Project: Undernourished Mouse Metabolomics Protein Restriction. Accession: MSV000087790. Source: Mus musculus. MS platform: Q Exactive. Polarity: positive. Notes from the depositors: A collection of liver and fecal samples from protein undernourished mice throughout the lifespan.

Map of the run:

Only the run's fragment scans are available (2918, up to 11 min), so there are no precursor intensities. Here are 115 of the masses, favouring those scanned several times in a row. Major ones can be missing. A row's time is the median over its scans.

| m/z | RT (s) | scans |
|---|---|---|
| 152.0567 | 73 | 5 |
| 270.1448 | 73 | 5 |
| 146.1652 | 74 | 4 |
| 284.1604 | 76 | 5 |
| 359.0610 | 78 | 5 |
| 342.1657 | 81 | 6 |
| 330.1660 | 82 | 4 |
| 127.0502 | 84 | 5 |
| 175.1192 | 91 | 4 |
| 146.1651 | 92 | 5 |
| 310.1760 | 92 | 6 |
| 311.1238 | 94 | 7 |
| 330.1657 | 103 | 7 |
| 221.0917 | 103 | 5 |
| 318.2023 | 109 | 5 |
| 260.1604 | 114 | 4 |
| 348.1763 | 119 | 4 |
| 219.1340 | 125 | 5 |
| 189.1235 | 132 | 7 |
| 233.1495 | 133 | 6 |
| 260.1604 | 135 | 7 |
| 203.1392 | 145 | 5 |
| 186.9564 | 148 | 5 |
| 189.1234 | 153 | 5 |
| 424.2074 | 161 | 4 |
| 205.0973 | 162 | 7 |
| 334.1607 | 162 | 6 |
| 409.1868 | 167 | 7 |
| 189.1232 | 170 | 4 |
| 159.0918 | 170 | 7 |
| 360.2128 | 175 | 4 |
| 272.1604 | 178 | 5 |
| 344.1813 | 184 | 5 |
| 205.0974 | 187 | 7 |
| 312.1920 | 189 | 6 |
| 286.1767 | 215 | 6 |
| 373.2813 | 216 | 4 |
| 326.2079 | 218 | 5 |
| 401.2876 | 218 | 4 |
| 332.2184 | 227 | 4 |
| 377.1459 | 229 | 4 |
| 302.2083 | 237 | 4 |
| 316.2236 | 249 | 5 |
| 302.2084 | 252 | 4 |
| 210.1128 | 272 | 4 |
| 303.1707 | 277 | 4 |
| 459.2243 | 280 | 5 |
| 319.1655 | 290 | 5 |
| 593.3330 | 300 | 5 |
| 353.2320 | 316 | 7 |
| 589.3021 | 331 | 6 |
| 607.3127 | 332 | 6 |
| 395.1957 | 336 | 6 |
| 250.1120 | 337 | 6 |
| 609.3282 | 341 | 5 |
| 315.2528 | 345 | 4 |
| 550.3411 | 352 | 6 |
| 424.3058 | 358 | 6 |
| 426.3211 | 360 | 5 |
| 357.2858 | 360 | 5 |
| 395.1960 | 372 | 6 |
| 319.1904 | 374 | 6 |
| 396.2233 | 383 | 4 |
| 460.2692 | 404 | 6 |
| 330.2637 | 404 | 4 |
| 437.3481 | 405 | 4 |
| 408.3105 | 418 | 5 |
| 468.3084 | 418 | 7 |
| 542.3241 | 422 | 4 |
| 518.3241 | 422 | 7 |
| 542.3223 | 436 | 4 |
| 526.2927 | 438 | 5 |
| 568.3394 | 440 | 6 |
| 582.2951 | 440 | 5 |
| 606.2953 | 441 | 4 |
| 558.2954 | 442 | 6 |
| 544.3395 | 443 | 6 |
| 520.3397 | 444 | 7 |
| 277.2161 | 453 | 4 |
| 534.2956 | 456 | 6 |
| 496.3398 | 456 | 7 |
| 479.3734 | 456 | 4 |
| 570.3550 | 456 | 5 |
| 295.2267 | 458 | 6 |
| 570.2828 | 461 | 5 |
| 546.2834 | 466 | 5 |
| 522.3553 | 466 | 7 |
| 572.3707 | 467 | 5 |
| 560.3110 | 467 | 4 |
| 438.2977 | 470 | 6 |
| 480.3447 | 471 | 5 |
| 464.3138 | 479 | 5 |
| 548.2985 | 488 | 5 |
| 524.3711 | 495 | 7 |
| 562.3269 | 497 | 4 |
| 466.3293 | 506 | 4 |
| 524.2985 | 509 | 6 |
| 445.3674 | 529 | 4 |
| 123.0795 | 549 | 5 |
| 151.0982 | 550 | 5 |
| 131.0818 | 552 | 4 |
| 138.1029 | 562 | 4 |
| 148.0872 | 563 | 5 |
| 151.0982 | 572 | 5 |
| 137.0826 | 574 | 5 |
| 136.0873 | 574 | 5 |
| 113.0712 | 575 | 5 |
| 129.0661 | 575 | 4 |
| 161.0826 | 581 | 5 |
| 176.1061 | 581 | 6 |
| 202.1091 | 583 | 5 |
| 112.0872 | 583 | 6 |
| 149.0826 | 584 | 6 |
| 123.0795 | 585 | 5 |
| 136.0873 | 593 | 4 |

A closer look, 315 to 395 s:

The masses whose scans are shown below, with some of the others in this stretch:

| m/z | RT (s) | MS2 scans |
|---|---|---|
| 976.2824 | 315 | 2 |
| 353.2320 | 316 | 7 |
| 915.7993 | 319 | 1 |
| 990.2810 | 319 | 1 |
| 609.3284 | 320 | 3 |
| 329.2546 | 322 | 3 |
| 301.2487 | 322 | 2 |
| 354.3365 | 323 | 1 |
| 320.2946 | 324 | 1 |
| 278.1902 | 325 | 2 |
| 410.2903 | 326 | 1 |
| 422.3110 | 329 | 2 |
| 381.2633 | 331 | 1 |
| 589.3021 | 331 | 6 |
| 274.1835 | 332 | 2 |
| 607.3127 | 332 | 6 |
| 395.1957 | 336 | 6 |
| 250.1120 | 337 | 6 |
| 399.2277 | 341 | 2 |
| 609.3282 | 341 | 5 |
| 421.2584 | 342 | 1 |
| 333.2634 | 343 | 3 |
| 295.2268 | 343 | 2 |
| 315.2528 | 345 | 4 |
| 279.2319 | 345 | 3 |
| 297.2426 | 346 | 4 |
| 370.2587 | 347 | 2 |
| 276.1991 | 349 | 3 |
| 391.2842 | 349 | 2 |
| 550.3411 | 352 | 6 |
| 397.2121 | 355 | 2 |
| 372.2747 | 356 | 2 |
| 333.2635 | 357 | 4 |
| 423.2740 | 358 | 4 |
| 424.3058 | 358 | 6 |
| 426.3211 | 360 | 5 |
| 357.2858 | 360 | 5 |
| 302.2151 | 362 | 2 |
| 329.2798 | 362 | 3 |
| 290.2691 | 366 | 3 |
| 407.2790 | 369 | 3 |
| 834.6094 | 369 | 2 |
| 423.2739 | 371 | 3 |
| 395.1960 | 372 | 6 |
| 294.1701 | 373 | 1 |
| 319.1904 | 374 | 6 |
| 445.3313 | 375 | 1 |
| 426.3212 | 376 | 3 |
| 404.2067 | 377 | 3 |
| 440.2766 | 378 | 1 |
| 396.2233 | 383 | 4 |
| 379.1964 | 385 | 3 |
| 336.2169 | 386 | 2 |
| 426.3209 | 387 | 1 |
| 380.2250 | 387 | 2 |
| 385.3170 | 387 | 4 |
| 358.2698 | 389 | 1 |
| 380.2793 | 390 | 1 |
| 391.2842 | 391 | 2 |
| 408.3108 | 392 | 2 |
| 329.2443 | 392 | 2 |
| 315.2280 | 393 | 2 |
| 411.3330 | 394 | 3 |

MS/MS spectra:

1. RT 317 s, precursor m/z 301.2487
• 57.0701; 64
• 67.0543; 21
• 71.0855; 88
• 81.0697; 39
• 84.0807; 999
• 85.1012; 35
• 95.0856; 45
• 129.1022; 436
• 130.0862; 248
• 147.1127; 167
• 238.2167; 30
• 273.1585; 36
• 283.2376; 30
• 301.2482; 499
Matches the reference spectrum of Lys-C10:0. Formula C16H32N2O3, ion [M+H]+, structure CCCCCCCCCC(=O)NC(CCCCN)C(=O)O. The spectrum does not separate it from C10:0 N-Acyl Lysine (CCCCCCCCCC(=O)NCCCCC(N)C(=O)O).
Peak assignments:
  57.0701: C4H9+
  67.0543: C5H7+
  71.0855: C5H11+
  81.0697: C6H9+
  84.0807: C5H10N+
  85.1012: C6H13+
  95.0856: C7H11+
  129.1022: C6H13N2O+
  130.0862: C6H12NO2+
  147.1127: C6H15N2O2+
  238.2167: C15H28NO+
  283.2376: C16H31N2O2+
  301.2482: C16H33N2O3+ precursor

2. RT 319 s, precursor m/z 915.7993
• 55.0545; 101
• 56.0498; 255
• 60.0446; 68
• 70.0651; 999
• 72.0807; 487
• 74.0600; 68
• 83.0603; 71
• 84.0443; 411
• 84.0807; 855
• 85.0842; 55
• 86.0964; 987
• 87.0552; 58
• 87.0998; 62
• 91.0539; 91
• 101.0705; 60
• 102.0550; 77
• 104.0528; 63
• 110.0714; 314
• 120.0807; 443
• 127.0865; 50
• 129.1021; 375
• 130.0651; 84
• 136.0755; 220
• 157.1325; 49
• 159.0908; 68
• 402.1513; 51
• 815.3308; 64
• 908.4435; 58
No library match. No confident formula. Fragments with one fitting formula: 136.0755 C8H10NO+, 130.0651 C9H8N+, 129.1021 C6H13N2O+, 127.0865 C6H11N2O+, 120.0807 C8H10N+, 110.0714 C5H8N3+, 102.0550 C4H8NO2+, 101.0705 C4H9N2O+, 91.0539 C7H7+, 87.0552 C3H7N2O+, 86.0964 C5H12N+, 84.0807 C5H10N+, 84.0443 C4H6NO+, 83.0603 C4H7N2+, 74.0600 C3H8NO+, 72.0807 C4H10N+, 70.0651 C4H8N+, 60.0446 C2H6NO+, 56.0498 C3H6N+, 55.0545 C4H7+.

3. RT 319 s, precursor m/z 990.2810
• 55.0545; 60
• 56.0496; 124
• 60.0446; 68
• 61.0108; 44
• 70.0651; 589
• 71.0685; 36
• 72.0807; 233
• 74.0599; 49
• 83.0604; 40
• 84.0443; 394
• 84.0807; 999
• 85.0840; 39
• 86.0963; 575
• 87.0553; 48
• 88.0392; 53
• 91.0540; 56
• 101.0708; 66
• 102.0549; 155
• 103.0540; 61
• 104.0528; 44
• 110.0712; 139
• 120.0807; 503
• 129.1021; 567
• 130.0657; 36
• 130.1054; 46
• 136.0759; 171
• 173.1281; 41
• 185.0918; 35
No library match. No confident formula. Fragments with one fitting formula: 136.0759 C8H10NO+, 129.1021 C6H13N2O+, 120.0807 C8H10N+, 110.0712 C5H8N3+, 103.0540 C8H7+, 102.0549 C4H8NO2+, 101.0708 C4H9N2O+, 91.0540 C7H7+, 88.0392 C3H6NO2+, 86.0963 C5H12N+, 84.0807 C5H10N+, 84.0443 C4H6NO+, 72.0807 C4H10N+, 70.0651 C4H8N+, 60.0446 C2H6NO+, 56.0496 C3H6N+, 55.0545 C4H7+.

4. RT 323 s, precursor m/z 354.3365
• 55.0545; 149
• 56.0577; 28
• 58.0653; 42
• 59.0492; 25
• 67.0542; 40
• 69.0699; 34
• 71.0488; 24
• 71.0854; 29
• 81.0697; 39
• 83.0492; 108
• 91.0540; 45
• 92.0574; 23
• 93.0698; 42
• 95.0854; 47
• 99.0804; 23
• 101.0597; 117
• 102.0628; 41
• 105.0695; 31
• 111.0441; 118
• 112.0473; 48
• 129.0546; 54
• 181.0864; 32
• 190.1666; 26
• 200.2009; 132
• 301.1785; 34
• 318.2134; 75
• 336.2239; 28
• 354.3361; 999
Best ion formula, uncertain: C22H44NO2+.
Peak assignments:
  55.0545: C4H7+
  58.0653: C3H8N+
  59.0492: C3H7O+
  67.0542: C5H7+
  69.0699: C5H9+
  71.0488: C4H7O+
  71.0854: C5H11+
  81.0697: C6H9+
  83.0492: C5H7O+
  91.0540: C7H7+
  93.0698: C7H9+
  95.0854: C7H11+
  99.0804: C6H11O+
  101.0597: C5H9O2+
  105.0695: C8H9+
  111.0441: C6H7O2+
  200.2009: C12H26NO+
  354.3361: C22H44NO2+ precursor

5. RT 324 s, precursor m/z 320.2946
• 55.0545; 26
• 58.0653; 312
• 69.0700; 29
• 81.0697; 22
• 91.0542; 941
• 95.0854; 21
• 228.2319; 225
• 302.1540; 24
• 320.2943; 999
C21H38NO+; most likely C21H38NO as [M]+. No structure assigned.
Chance of each structure for C21H38NO [M]+:
  benzyl-(12-hydroxydodecyl)-dimethylazanium, C[N+](C)(CCCCCCCCCCCCO)Cc1ccccc1 (48%)
  benzyl-(2-hydroxydodecyl)-dimethylazanium, CCCCCCCCCCC(O)C[N+](C)(C)Cc1ccccc1 (12%)
  benzyl-(11-hydroxydodecyl)-dimethylazanium, CC(O)CCCCCCCCCC[N+](C)(C)Cc1ccccc1 (10%)
  not listed (30%)
Peak assignments:
  58.0653: C3H8N+
  91.0542: C7H7+
  228.2319: C14H30NO+
  320.2943: C21H38NO+ precursor

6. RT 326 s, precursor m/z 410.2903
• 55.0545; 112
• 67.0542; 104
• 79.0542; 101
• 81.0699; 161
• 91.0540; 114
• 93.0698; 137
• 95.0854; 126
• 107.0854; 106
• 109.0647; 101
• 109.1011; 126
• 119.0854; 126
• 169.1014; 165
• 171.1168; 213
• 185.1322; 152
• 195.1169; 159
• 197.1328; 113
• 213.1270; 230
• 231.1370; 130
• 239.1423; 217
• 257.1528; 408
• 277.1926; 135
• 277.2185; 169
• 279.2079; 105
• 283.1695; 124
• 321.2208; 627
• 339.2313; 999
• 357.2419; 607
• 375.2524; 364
C23H40NO5+; most likely C23H36O5 as [M+NH4]+. No structure assigned.
Chance of each structure for C23H36O5 [M+NH4]+:
  CC(CC(=O)O)C1CCC2C3C(=O)CC4CC(O)CCC4(C)C3CC(O)C12C (48%)
  CC12CCC(O)CC1CC(=O)C1C2CC(O)C2(C)C(CCCC(=O)O)CCC12 (5%)
  CC(CCC(=O)O)C1CCC2C3C(O)CC4CC(O)CCC4(C)C3CC3OC312 (4%)
  not listed (43%)
Peak assignments:
  55.0545: C4H7+
  67.0542: C5H7+
  79.0542: C6H7+
  81.0699: C6H9+
  91.0540: C7H7+
  93.0698: C7H9+
  95.0854: C7H11+
  107.0854: C8H11+
  109.0647: C7H9O+
  109.1011: C8H13+
  119.0854: C9H11+
  169.1014: C13H13+
  171.1168: C13H15+
  185.1322: C14H17+
  195.1169: C15H15+
  197.1328: C15H17+
  213.1270: C15H17O+
  321.2208: C23H29O+
  339.2313: C23H31O2+
  357.2419: C23H33O3+
  375.2524: C23H35O4+

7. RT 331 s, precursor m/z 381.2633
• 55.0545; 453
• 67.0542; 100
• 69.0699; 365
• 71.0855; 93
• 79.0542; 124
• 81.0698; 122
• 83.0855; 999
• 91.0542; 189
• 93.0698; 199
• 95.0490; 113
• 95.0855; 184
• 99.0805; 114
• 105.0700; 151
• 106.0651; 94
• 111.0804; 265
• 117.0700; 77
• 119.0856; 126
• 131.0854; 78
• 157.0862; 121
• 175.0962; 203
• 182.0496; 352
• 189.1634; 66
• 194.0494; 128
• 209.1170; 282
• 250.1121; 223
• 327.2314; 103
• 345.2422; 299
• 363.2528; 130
Best ion formula, uncertain: C22H37O5+.
Peak assignments:
  55.0545: C4H7+
  67.0542: C5H7+
  69.0699: C5H9+
  71.0855: C5H11+
  79.0542: C6H7+
  81.0698: C6H9+
  83.0855: C6H11+
  91.0542: C7H7+
  93.0698: C7H9+
  95.0490: C6H7O+
  95.0855: C7H11+
  99.0805: C6H11O+
  105.0700: C8H9+
  111.0804: C7H11O+
  117.0700: C9H9+
  119.0856: C9H11+
  131.0854: C10H11+
  157.0862: C8H13O3+
  175.0962: C8H15O4+
  189.1634: C14H21+
  209.1170: C12H17O3+
  327.2314: C22H31O2+
  345.2422: C22H33O3+
  363.2528: C22H35O4+

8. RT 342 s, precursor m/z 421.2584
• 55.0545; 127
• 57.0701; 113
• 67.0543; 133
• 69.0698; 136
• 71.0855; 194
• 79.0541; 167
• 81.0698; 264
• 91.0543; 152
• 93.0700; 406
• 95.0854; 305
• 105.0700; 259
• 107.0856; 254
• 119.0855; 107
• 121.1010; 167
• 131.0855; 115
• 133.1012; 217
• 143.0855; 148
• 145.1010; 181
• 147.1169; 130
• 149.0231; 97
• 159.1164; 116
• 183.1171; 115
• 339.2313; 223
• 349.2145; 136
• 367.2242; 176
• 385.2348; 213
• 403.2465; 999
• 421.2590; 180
Ion formula C24H37O6+; adduct and structure open.
Peak assignments:
  55.0545: C4H7+
  57.0701: C4H9+
  67.0543: C5H7+
  69.0698: C5H9+
  71.0855: C5H11+
  79.0541: C6H7+
  81.0698: C6H9+
  91.0543: C7H7+
  93.0700: C7H9+
  95.0854: C7H11+
  105.0700: C8H9+
  107.0856: C8H11+
  119.0855: C9H11+
  121.1010: C9H13+
  131.0855: C10H11+
  133.1012: C10H13+
  143.0855: C11H11+
  145.1010: C11H13+
  147.1169: C11H15+
  149.0231: C8H5O3+
  159.1164: C12H15+
  183.1171: C14H15+
  339.2313: C23H31O2+
  403.2465: C24H35O5+
  421.2590: C24H37O6+ precursor

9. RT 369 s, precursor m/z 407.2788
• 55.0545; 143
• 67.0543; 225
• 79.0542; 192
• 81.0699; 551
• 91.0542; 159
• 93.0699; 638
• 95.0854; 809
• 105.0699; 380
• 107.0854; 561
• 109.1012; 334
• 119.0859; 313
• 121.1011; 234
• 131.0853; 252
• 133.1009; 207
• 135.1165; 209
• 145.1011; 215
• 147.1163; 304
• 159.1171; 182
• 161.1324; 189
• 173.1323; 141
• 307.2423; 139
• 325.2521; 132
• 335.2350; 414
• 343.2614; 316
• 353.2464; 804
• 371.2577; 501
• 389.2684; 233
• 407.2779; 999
C24H39O5+; most likely C24H38O5 as [M+H]+. No structure assigned. Class: Steroids and steroid derivatives.
Chance of each structure for C24H38O5 [M+H]+:
  CC(CCC(=O)O)C1CCC2C3C(=O)C(O)C4CC(O)CCC4(C)C3CCC12C (14%)
  3alpha,12beta-Dihydroxy-11-oxo-5beta-cholan-24-oic Acid, CC(CCC(=O)O)C1CCC2C3CCC4CC(O)CCC4(C)C3C(=O)C(O)C12C (6%)
  7-Ketodeoxycholic acid, CC(CCC(=O)O)C1CCC2C3C(=O)CC4CC(O)CCC4(C)C3CC(O)C12C (4%)
  CC(CCC(=O)O)C1CCC2C3CCC4CC(O)CCC4(C)C3CC(=O)OC12C (4%)
  not listed (72%)
Peak assignments:
  55.0545: C4H7+
  67.0543: C5H7+
  79.0542: C6H7+
  81.0699: C6H9+
  91.0542: C7H7+
  93.0699: C7H9+
  95.0854: C7H11+
  105.0699: C8H9+
  107.0854: C8H11+
  109.1012: C8H13+
  119.0859: C9H11+
  121.1011: C9H13+
  131.0853: C10H11+
  133.1009: C10H13+
  135.1165: C10H15+
  145.1011: C11H13+
  147.1163: C11H15+
  159.1171: C12H15+
  161.1324: C12H17+
  173.1323: C13H17+
  307.2423: C23H31+
  325.2521: C23H33O+
  353.2464: C24H33O2+
  371.2577: C24H35O3+
  389.2684: C24H37O4+
  407.2779: C24H39O5+ precursor

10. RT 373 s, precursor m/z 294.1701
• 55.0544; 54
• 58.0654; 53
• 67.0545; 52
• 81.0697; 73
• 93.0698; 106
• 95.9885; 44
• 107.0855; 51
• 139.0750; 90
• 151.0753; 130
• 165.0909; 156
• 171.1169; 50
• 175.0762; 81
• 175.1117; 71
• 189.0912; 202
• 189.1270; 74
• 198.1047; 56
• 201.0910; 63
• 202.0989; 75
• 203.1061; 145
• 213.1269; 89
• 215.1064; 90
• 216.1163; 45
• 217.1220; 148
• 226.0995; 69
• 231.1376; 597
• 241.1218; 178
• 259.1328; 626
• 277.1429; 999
Ion formula C16H24NO4+; adduct and structure open.
Peak assignments:
  55.0544: C4H7+
  67.0545: C5H7+
  81.0697: C6H9+
  93.0698: C7H9+
  107.0855: C8H11+
  139.0750: C8H11O2+
  151.0753: C9H11O2+
  165.0909: C10H13O2+
  171.1169: C13H15+
  175.0762: C11H11O2+
  175.1117: C12H15O+
  189.0912: C12H13O2+
  189.1270: C13H17O+
  201.0910: C13H13O2+
  203.1061: C13H15O2+
  213.1269: C15H17O+
  215.1064: C14H15O2+
  217.1220: C14H17O2+
  231.1376: C15H19O2+
  241.1218: C16H17O2+
  259.1328: C16H19O3+
  277.1429: C16H21O4+

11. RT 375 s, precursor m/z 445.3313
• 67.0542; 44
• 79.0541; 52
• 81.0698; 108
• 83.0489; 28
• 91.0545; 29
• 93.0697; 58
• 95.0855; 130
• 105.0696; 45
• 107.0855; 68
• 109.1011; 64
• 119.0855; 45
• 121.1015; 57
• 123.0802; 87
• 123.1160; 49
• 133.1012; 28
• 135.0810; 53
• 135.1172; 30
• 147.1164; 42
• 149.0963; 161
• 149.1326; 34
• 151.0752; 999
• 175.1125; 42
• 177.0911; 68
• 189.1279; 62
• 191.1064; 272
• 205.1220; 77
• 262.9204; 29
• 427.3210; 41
Ion formula C28H45O4+; adduct and structure open. Class: Prenol lipids.
Peak assignments:
  67.0542: C5H7+
  79.0541: C6H7+
  81.0698: C6H9+
  93.0697: C7H9+
  95.0855: C7H11+
  105.0696: C8H9+
  107.0855: C8H11+
  109.1011: C8H13+
  119.0855: C9H11+
  121.1015: C9H13+
  123.0802: C8H11O+
  123.1160: C9H15+
  135.0810: C9H11O+
  147.1164: C11H15+
  149.0963: C10H13O+
  151.0752: C9H11O2+
  175.1125: C12H15O+
  177.0911: C11H13O2+
  189.1279: C13H17O+
  191.1064: C12H15O2+
  205.1220: C13H17O2+
  427.3210: C28H43O3+

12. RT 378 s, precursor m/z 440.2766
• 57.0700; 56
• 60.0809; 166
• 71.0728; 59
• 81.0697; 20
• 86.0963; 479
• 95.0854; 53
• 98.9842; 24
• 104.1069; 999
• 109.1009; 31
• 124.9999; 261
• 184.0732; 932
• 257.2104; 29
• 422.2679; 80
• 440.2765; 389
lysophosphatidylcholine; LPC 12:0; C20H42NO7P; [M+H]+.
Peak assignments:
  57.0700: C4H9+
  60.0809: C3H10N+
  86.0963: C5H12N+
  95.0854: C7H11+
  104.1069: C5H14NO+
  124.9999: C2H6O4P+
  184.0732: C5H15NO4P+
  422.2679: C20H41NO6P+
  440.2765: C20H43NO7P+ precursor

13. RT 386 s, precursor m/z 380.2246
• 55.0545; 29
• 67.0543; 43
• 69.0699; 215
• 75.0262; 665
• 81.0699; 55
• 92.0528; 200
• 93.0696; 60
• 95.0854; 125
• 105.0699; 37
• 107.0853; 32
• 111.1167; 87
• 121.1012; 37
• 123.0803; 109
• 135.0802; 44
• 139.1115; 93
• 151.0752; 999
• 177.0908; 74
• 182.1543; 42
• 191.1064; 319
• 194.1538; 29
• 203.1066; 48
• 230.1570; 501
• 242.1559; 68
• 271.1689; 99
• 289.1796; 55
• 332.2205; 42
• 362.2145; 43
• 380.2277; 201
Ion formula C21H34NO3S+; adduct and structure open. Class: Benzopyrans.
Peak assignments:
  67.0543: C5H7+
  69.0699: C5H9+
  75.0262: C3H7S+
  81.0699: C6H9+
  92.0528: C3H10NS+
  93.0696: C7H9+
  95.0854: C7H11+
  111.1167: C8H15+
  123.0803: C8H11O+
  135.0802: C9H11O+
  139.1115: C9H15O+
  151.0752: C9H11O2+
  177.0908: C11H13O2+
  182.1543: C11H20NO+
  191.1064: C12H15O2+
  203.1066: C13H15O2+
  230.1570: C12H24NOS+
  271.1689: C18H23O2+
  289.1796: C18H25O3+
  332.2205: C20H30NO3+
  362.2145: C21H32NO2S+
  380.2277: C21H34NO3S+ precursor

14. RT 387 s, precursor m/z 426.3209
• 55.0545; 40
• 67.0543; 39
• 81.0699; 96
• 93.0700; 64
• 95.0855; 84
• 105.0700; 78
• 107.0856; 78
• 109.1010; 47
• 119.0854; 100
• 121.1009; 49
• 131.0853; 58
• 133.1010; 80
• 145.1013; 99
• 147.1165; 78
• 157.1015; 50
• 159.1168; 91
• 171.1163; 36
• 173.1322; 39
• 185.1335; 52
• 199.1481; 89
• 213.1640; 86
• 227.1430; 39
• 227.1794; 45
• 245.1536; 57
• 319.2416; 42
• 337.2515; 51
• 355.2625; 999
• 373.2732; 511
[M+NH4]+ of cholic acid (C24H40O5); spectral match. CC(CCC(=O)O)C1CCC2C3C(O)CC4CC(O)CCC4(C)C3CC(O)C12C.
Peak assignments:
  55.0545: C4H7+
  67.0543: C5H7+
  81.0699: C6H9+
  93.0700: C7H9+
  95.0855: C7H11+
  105.0700: C8H9+
  107.0856: C8H11+
  109.1010: C8H13+
  119.0854: C9H11+
  121.1009: C9H13+
  131.0853: C10H11+
  133.1010: C10H13+
  145.1013: C11H13+
  147.1165: C11H15+
  157.1015: C12H13+
  159.1168: C12H15+
  171.1163: C13H15+
  173.1322: C13H17+
  199.1481: C15H19+
  213.1640: C16H21+
  227.1430: C16H19O+
  227.1794: C17H23+
  337.2515: C24H33O+
  355.2625: C24H35O2+
  373.2732: C24H37O3+

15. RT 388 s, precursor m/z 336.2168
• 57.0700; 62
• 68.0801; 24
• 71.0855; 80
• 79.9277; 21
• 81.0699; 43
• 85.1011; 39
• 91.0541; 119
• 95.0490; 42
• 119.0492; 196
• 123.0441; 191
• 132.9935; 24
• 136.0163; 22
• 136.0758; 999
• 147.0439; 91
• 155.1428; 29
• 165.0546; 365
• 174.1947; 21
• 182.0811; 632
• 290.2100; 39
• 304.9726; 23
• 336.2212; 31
C19H29NO4, seen as [M+H]+. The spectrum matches C10:0 N-Acyl Tyrosine, CCCCCCCCCC(=O)NC(Cc1ccc(O)cc1)C(=O)O (MSI level 2).
Peak assignments:
  57.0700: C4H9+ (*CCCC)
  71.0855: C5H11+ (*CCCCC)
  81.0699: C6H9+
  85.1011: C6H13+ (*CCCCCC)
  91.0541: C7H7+ benzyl/tropylium
  95.0490: C6H7O+ (*c1ccc(O)cc1)
  119.0492: C8H7O+
  123.0441: C7H7O2+
  136.0758: C8H10NO+ tyrosine immonium
  147.0439: C9H7O2+
  155.1428: C10H19O+ (*C(=O)CCCCCCCCC)
  165.0546: C9H9O3+ (*C(Cc1ccc(O)cc1)C(=O)O)
  182.0811: C9H12NO3+ (*NC(Cc1ccc(O)cc1)C(=O)O)

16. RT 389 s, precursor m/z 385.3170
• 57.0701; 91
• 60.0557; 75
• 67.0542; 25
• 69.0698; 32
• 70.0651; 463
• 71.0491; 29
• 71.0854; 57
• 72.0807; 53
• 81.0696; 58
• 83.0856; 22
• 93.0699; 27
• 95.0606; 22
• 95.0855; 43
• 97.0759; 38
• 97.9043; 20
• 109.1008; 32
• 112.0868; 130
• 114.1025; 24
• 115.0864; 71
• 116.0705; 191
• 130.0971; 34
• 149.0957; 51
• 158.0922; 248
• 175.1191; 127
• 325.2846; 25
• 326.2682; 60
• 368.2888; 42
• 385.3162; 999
[M+H]+, C20H40N4O3, N(CCCC(NC(=O)CCCCCCCCCCCCC)C(=O)O)=C(N)N, C14:0 N-Acyl Arginine [level 2] Chain isomers are possible.
Peak assignments:
  57.0701: C4H9+
  67.0542: C5H7+
  69.0698: C5H9+
  70.0651: C4H8N+
  71.0491: C4H7O+
  71.0854: C5H11+
  72.0807: C4H10N+
  81.0696: C6H9+
  83.0856: C6H11+
  95.0606: C5H7N2+
  95.0855: C7H11+
  97.0759: C5H9N2+
  109.1008: C8H13+
  112.0868: C5H10N3+
  114.1025: C5H12N3+
  115.0864: C5H11N2O+
  116.0705: C5H10NO2+
  130.0971: C5H12N3O+
  158.0922: C6H12N3O2+
  175.1191: C6H15N4O2+
  325.2846: C19H37N2O2+
  326.2682: C19H36NO3+
  385.3162: C20H41N4O3+ precursor

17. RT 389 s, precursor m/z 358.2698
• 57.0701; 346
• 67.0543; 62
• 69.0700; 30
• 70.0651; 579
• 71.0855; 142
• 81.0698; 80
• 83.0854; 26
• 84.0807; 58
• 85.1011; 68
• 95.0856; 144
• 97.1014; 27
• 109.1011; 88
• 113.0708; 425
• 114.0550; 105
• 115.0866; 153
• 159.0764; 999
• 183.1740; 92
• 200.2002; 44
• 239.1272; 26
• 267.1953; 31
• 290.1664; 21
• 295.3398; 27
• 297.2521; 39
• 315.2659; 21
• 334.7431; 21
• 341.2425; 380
Neutral formula C18H35N3O4 ([M+H]+); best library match Citrulline-C12:0, SMILES CCCCCCCCCCCC(=O)NC(CCCNC(N)=O)C(=O)O. Chain isomers are possible.
Peak assignments:
  57.0701: C4H9+
  67.0543: C5H7+
  69.0700: C5H9+
  70.0651: C4H8N+
  71.0855: C5H11+
  81.0698: C6H9+
  83.0854: C6H11+
  85.1011: C6H13+
  95.0856: C7H11+
  97.1014: C7H13+
  109.1011: C8H13+
  113.0708: C5H9N2O+
  114.0550: C5H8NO2+
  115.0866: C5H11N2O+
  159.0764: C6H11N2O3+
  183.1740: C12H23O+
  200.2002: C12H26NO+

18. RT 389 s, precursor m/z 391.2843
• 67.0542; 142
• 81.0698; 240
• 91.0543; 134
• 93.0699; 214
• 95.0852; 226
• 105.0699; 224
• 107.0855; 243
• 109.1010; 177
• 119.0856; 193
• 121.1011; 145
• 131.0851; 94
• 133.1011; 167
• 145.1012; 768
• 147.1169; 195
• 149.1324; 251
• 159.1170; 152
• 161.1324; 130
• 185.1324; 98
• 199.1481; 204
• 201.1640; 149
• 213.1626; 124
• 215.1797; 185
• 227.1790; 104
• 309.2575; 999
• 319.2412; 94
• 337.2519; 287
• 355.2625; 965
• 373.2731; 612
Comes out with scan 14, and together they fit one molecule, C24H40O5, as [M+NH4]+ there and [M+H-H2O]+ here. Without that clue: Putatively 12-Ketolithocholic acid (C24H38O4, [M+H]+): CC(CCC(=O)O)C1CCC2C3CCC4CC(O)CCC4(C)C3CC(=O)C12C.
Peak assignments:
  81.0698: C6H9+
  91.0543: C7H7+
  93.0699: C7H9+
  95.0852: C7H11+
  105.0699: C8H9+
  107.0855: C8H11+
  109.1010: C8H13+
  119.0856: C9H11+
  121.1011: C9H13+
  131.0851: C10H11+
  133.1011: C10H13+
  145.1012: C11H13+
  147.1169: C11H15+
  149.1324: C11H17+
  159.1170: C12H15+
  161.1324: C12H17+
  185.1324: C14H17+
  199.1481: C15H19+
  201.1640: C15H21+
  215.1797: C16H23+
  227.1790: C17H23+
  309.2575: C23H33+
  319.2412: C24H31+
  337.2519: C24H33O+
  355.2625: C24H35O2+
  373.2731: C24H37O3+

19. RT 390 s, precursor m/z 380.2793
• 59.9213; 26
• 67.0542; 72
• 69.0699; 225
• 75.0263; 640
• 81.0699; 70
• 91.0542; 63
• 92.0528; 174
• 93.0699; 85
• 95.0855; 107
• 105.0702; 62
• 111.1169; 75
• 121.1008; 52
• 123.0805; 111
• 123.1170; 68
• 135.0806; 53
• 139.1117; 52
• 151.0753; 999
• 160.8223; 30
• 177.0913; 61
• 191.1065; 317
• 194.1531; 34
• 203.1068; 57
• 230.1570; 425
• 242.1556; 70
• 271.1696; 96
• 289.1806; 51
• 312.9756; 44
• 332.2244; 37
Best ion formula, uncertain: C22H38NO4+.
Peak assignments:
  67.0542: C5H7+
  69.0699: C5H9+
  81.0699: C6H9+
  91.0542: C7H7+
  93.0699: C7H9+
  95.0855: C7H11+
  105.0702: C8H9+
  111.1169: C8H15+
  121.1008: C9H13+
  123.0805: C8H11O+
  123.1170: C9H15+
  135.0806: C9H11O+
  139.1117: C9H15O+
  151.0753: C9H11O2+
  177.0913: C11H13O2+
  191.1065: C12H15O2+
  203.1068: C13H15O2+

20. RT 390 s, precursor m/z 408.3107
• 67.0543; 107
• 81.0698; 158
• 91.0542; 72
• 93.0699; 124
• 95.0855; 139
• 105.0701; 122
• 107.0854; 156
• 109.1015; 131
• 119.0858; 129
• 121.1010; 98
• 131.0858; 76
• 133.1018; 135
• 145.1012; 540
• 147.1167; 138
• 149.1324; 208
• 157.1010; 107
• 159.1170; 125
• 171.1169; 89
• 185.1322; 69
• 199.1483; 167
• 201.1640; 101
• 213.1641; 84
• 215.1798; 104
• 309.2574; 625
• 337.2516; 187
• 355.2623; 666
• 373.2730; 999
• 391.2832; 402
Putatively 12-Ketolithocholic acid (C24H38O4, [M+NH4]+): CC(CCC(=O)O)C1CCC2C3CCC4CC(O)CCC4(C)C3CC(=O)C12C.
Peak assignments:
  67.0543: C5H7+
  81.0698: C6H9+
  91.0542: C7H7+
  93.0699: C7H9+
  95.0855: C7H11+
  105.0701: C8H9+
  107.0854: C8H11+
  109.1015: C8H13+
  119.0858: C9H11+
  121.1010: C9H13+
  131.0858: C10H11+
  133.1018: C10H13+
  145.1012: C11H13+
  147.1167: C11H15+
  149.1324: C11H17+
  157.1010: C12H13+
  159.1170: C12H15+
  171.1169: C13H15+
  185.1322: C14H17+
  199.1483: C15H19+
  201.1640: C15H21+
  213.1641: C16H21+
  215.1798: C16H23+
  309.2574: C23H33+
  337.2516: C24H33O+
  355.2623: C24H35O2+
  373.2730: C24H37O3+
  391.2832: C24H39O4+

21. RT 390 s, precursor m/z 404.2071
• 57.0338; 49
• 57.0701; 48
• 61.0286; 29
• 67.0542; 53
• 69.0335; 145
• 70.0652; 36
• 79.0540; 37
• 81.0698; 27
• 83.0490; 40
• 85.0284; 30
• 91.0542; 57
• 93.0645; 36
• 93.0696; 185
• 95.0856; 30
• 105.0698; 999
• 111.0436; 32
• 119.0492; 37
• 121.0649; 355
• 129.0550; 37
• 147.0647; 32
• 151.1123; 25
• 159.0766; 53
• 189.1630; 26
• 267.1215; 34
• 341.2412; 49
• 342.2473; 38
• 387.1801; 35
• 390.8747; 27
C22H30NO6+; most likely C22H26O6 as [M+NH4]+. No structure assigned.
Chance of each structure for C22H26O6 [M+NH4]+:
  Cc1ccc(C2OC3COC(c4ccc(C)cc4)OC3C(C(O)CO)O2)cc1 (47%)
  Cc1ccc(C2OCC(C(O)C(O)C3COC(c4ccc(C)cc4)O3)O2)cc1 (9%)
  Cc1ccccc1C1OC2COC(c3ccccc3C)OC2C(C(O)CO)O1 (4%)
  Cc1ccc(C2OCC(C3OC(c4ccc(C)cc4)OC3C(O)CO)O2)cc1 (3%)
  not listed (37%)
Peak assignments:
  57.0338: C3H5O+
  57.0701: C4H9+
  67.0542: C5H7+
  69.0335: C4H5O+
  91.0542: C7H7+
  93.0696: C7H9+
  105.0698: C8H9+
  121.0649: C8H9O+

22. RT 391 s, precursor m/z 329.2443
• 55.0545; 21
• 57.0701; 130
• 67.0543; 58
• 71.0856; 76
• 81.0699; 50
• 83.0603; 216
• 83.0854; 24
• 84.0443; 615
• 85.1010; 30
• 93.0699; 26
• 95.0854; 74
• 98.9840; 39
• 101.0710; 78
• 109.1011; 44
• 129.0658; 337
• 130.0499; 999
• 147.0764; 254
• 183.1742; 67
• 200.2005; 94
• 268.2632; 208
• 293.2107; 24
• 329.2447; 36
[M+H]+ of C17H32N2O4; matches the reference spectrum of CCCCCCCCCCCC(=O)NC(CCC(N)=O)C(=O)O. Chain, branch and double-bond positions are not determined.
Peak assignments:
  55.0545: C4H7+
  57.0701: C4H9+
  67.0543: C5H7+
  71.0856: C5H11+
  81.0699: C6H9+
  83.0603: C4H7N2+
  83.0854: C6H11+
  84.0443: C4H6NO+
  85.1010: C6H13+
  95.0854: C7H11+
  101.0710: C4H9N2O+
  109.1011: C8H13+
  129.0658: C5H9N2O2+
  130.0499: C5H8NO3+
  147.0764: C5H11N2O3+
  200.2005: C12H26NO+
  329.2447: C17H33N2O4+ precursor

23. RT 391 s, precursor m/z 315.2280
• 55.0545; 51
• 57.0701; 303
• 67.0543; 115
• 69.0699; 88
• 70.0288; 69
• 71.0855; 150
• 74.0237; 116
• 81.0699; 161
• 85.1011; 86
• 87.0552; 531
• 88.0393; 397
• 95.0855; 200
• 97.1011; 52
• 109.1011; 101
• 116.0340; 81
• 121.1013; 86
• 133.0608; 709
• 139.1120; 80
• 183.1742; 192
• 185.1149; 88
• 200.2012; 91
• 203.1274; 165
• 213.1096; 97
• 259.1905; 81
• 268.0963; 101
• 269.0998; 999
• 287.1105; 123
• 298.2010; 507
C16H31N2O4+; most likely C16H30N2O4 as [M+H]+. No structure assigned.
Chance of each structure for C16H30N2O4 [M+H]+:
  Asn-C12:0, CCCCCCCCCCCC(=O)NC(CC(N)=O)C(=O)O (16%)
  not listed (84%)
Peak assignments:
  55.0545: C4H7+
  57.0701: C4H9+
  67.0543: C5H7+
  69.0699: C5H9+
  70.0288: C3H4NO+
  71.0855: C5H11+
  74.0237: C2H4NO2+
  81.0699: C6H9+
  85.1011: C6H13+
  87.0552: C3H7N2O+
  88.0393: C3H6NO2+
  95.0855: C7H11+
  97.1011: C7H13+
  109.1011: C8H13+
  116.0340: C4H6NO3+
  121.1013: C9H13+
  133.0608: C4H9N2O3+
  139.1120: C9H15O+
  183.1742: C12H23O+
  200.2012: C12H26NO+
  203.1274: C10H19O4+
  259.1905: C14H27O4+
  298.2010: C16H28NO4+

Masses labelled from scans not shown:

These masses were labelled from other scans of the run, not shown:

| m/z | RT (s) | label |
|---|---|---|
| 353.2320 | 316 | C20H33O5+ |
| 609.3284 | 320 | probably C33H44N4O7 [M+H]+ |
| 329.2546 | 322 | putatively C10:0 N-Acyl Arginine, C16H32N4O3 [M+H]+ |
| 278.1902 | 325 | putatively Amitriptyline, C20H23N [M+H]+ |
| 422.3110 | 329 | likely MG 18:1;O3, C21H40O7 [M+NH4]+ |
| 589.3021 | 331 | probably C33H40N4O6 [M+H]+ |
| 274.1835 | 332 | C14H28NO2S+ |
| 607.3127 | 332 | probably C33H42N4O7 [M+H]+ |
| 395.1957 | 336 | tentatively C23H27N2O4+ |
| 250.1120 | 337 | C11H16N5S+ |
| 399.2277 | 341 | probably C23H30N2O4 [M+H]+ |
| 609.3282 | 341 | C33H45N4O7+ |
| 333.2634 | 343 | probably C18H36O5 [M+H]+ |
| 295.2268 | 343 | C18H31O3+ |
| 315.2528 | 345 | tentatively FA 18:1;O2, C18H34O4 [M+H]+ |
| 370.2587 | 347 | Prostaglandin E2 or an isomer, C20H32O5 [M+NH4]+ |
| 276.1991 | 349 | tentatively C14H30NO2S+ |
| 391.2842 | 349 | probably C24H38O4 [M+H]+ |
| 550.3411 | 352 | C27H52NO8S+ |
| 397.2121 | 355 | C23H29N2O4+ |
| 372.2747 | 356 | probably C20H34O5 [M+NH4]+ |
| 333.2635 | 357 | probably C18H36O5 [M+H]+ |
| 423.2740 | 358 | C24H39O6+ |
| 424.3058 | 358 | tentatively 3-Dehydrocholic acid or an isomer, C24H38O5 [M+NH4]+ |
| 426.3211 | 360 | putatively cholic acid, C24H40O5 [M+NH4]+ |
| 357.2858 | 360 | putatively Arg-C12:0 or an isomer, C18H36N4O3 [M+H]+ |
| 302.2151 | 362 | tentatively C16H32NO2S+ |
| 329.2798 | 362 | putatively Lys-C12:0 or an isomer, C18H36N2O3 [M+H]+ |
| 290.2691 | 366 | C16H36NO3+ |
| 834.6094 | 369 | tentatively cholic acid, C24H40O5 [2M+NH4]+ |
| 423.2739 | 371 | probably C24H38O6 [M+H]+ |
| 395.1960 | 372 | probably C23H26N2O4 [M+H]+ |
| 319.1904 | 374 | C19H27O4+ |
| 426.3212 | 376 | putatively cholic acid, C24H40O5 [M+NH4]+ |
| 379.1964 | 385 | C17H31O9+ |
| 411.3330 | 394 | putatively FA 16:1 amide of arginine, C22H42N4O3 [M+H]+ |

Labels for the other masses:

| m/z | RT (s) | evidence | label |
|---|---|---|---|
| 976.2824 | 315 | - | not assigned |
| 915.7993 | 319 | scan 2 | not assigned |
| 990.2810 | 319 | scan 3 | not assigned |
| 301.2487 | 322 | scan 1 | putatively Lys-C10:0 or an isomer, C16H32N2O3 [M+H]+ |
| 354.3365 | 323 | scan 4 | tentatively C22H44NO2+ |
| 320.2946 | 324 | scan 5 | probably C21H38NO [M]+ |
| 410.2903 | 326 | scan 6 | probably C23H36O5 [M+NH4]+ |
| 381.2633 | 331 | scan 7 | tentatively C22H37O5+ |
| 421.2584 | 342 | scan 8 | C24H37O6+ |
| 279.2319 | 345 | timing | probably [M+H-2H2O]+ of the molecule that gives 315.2528 (tentatively FA 18:1;O2) |
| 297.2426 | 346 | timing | probably [M+H-H2O]+ of the molecule that gives 315.2528 (tentatively FA 18:1;O2) |
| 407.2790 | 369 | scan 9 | probably C24H38O5 [M+H]+ |
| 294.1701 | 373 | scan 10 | C16H24NO4+ |
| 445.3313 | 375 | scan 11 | C28H45O4+ |
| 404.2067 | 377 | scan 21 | probably C22H26O6 [M+NH4]+ |
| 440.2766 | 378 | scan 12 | LPC 12:0, C20H42NO7P [M+H]+ |
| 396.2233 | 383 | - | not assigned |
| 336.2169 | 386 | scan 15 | putatively C10:0 N-Acyl Tyrosine, C19H29NO4 [M+H]+ |
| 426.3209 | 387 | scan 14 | putatively cholic acid, C24H40O5 [M+NH4]+ |
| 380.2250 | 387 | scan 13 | C21H34NO3S+ |
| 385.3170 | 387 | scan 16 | putatively C14:0 N-Acyl Arginine or an isomer, C20H40N4O3 [M+H]+ |
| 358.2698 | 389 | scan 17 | putatively Citrulline-C12:0 or an isomer, C18H35N3O4 [M+H]+ |
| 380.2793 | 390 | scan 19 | tentatively C22H38NO4+ |
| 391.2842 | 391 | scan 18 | putatively 12-Ketolithocholic acid, C24H38O4 [M+H]+ |
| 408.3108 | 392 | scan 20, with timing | probably [M+NH4]+ of the molecule that gives 391.2842 (putatively 12-Ketolithocholic acid) |
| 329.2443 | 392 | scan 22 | putatively CCCCCCCCCCCC(=O)NC(CCC(N)=O)C(=O)O or an isomer, C17H32N2O4 [M+H]+ |
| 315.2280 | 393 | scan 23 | probably C16H30N2O4 [M+H]+ |

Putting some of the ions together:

- At 345 s, 3 masses probably come from one molecule, tentatively FA 18:1;O2 (C18H34O4): 315.2528 [M+H]+, 297.2426 [M+H-H2O]+ and 279.2319 [M+H-2H2O]+.
- At 391 s, 2 masses probably come from one molecule, putatively 12-Ketolithocholic acid (C24H38O4): 391.2842 [M+H]+ and 408.3108 [M+NH4]+.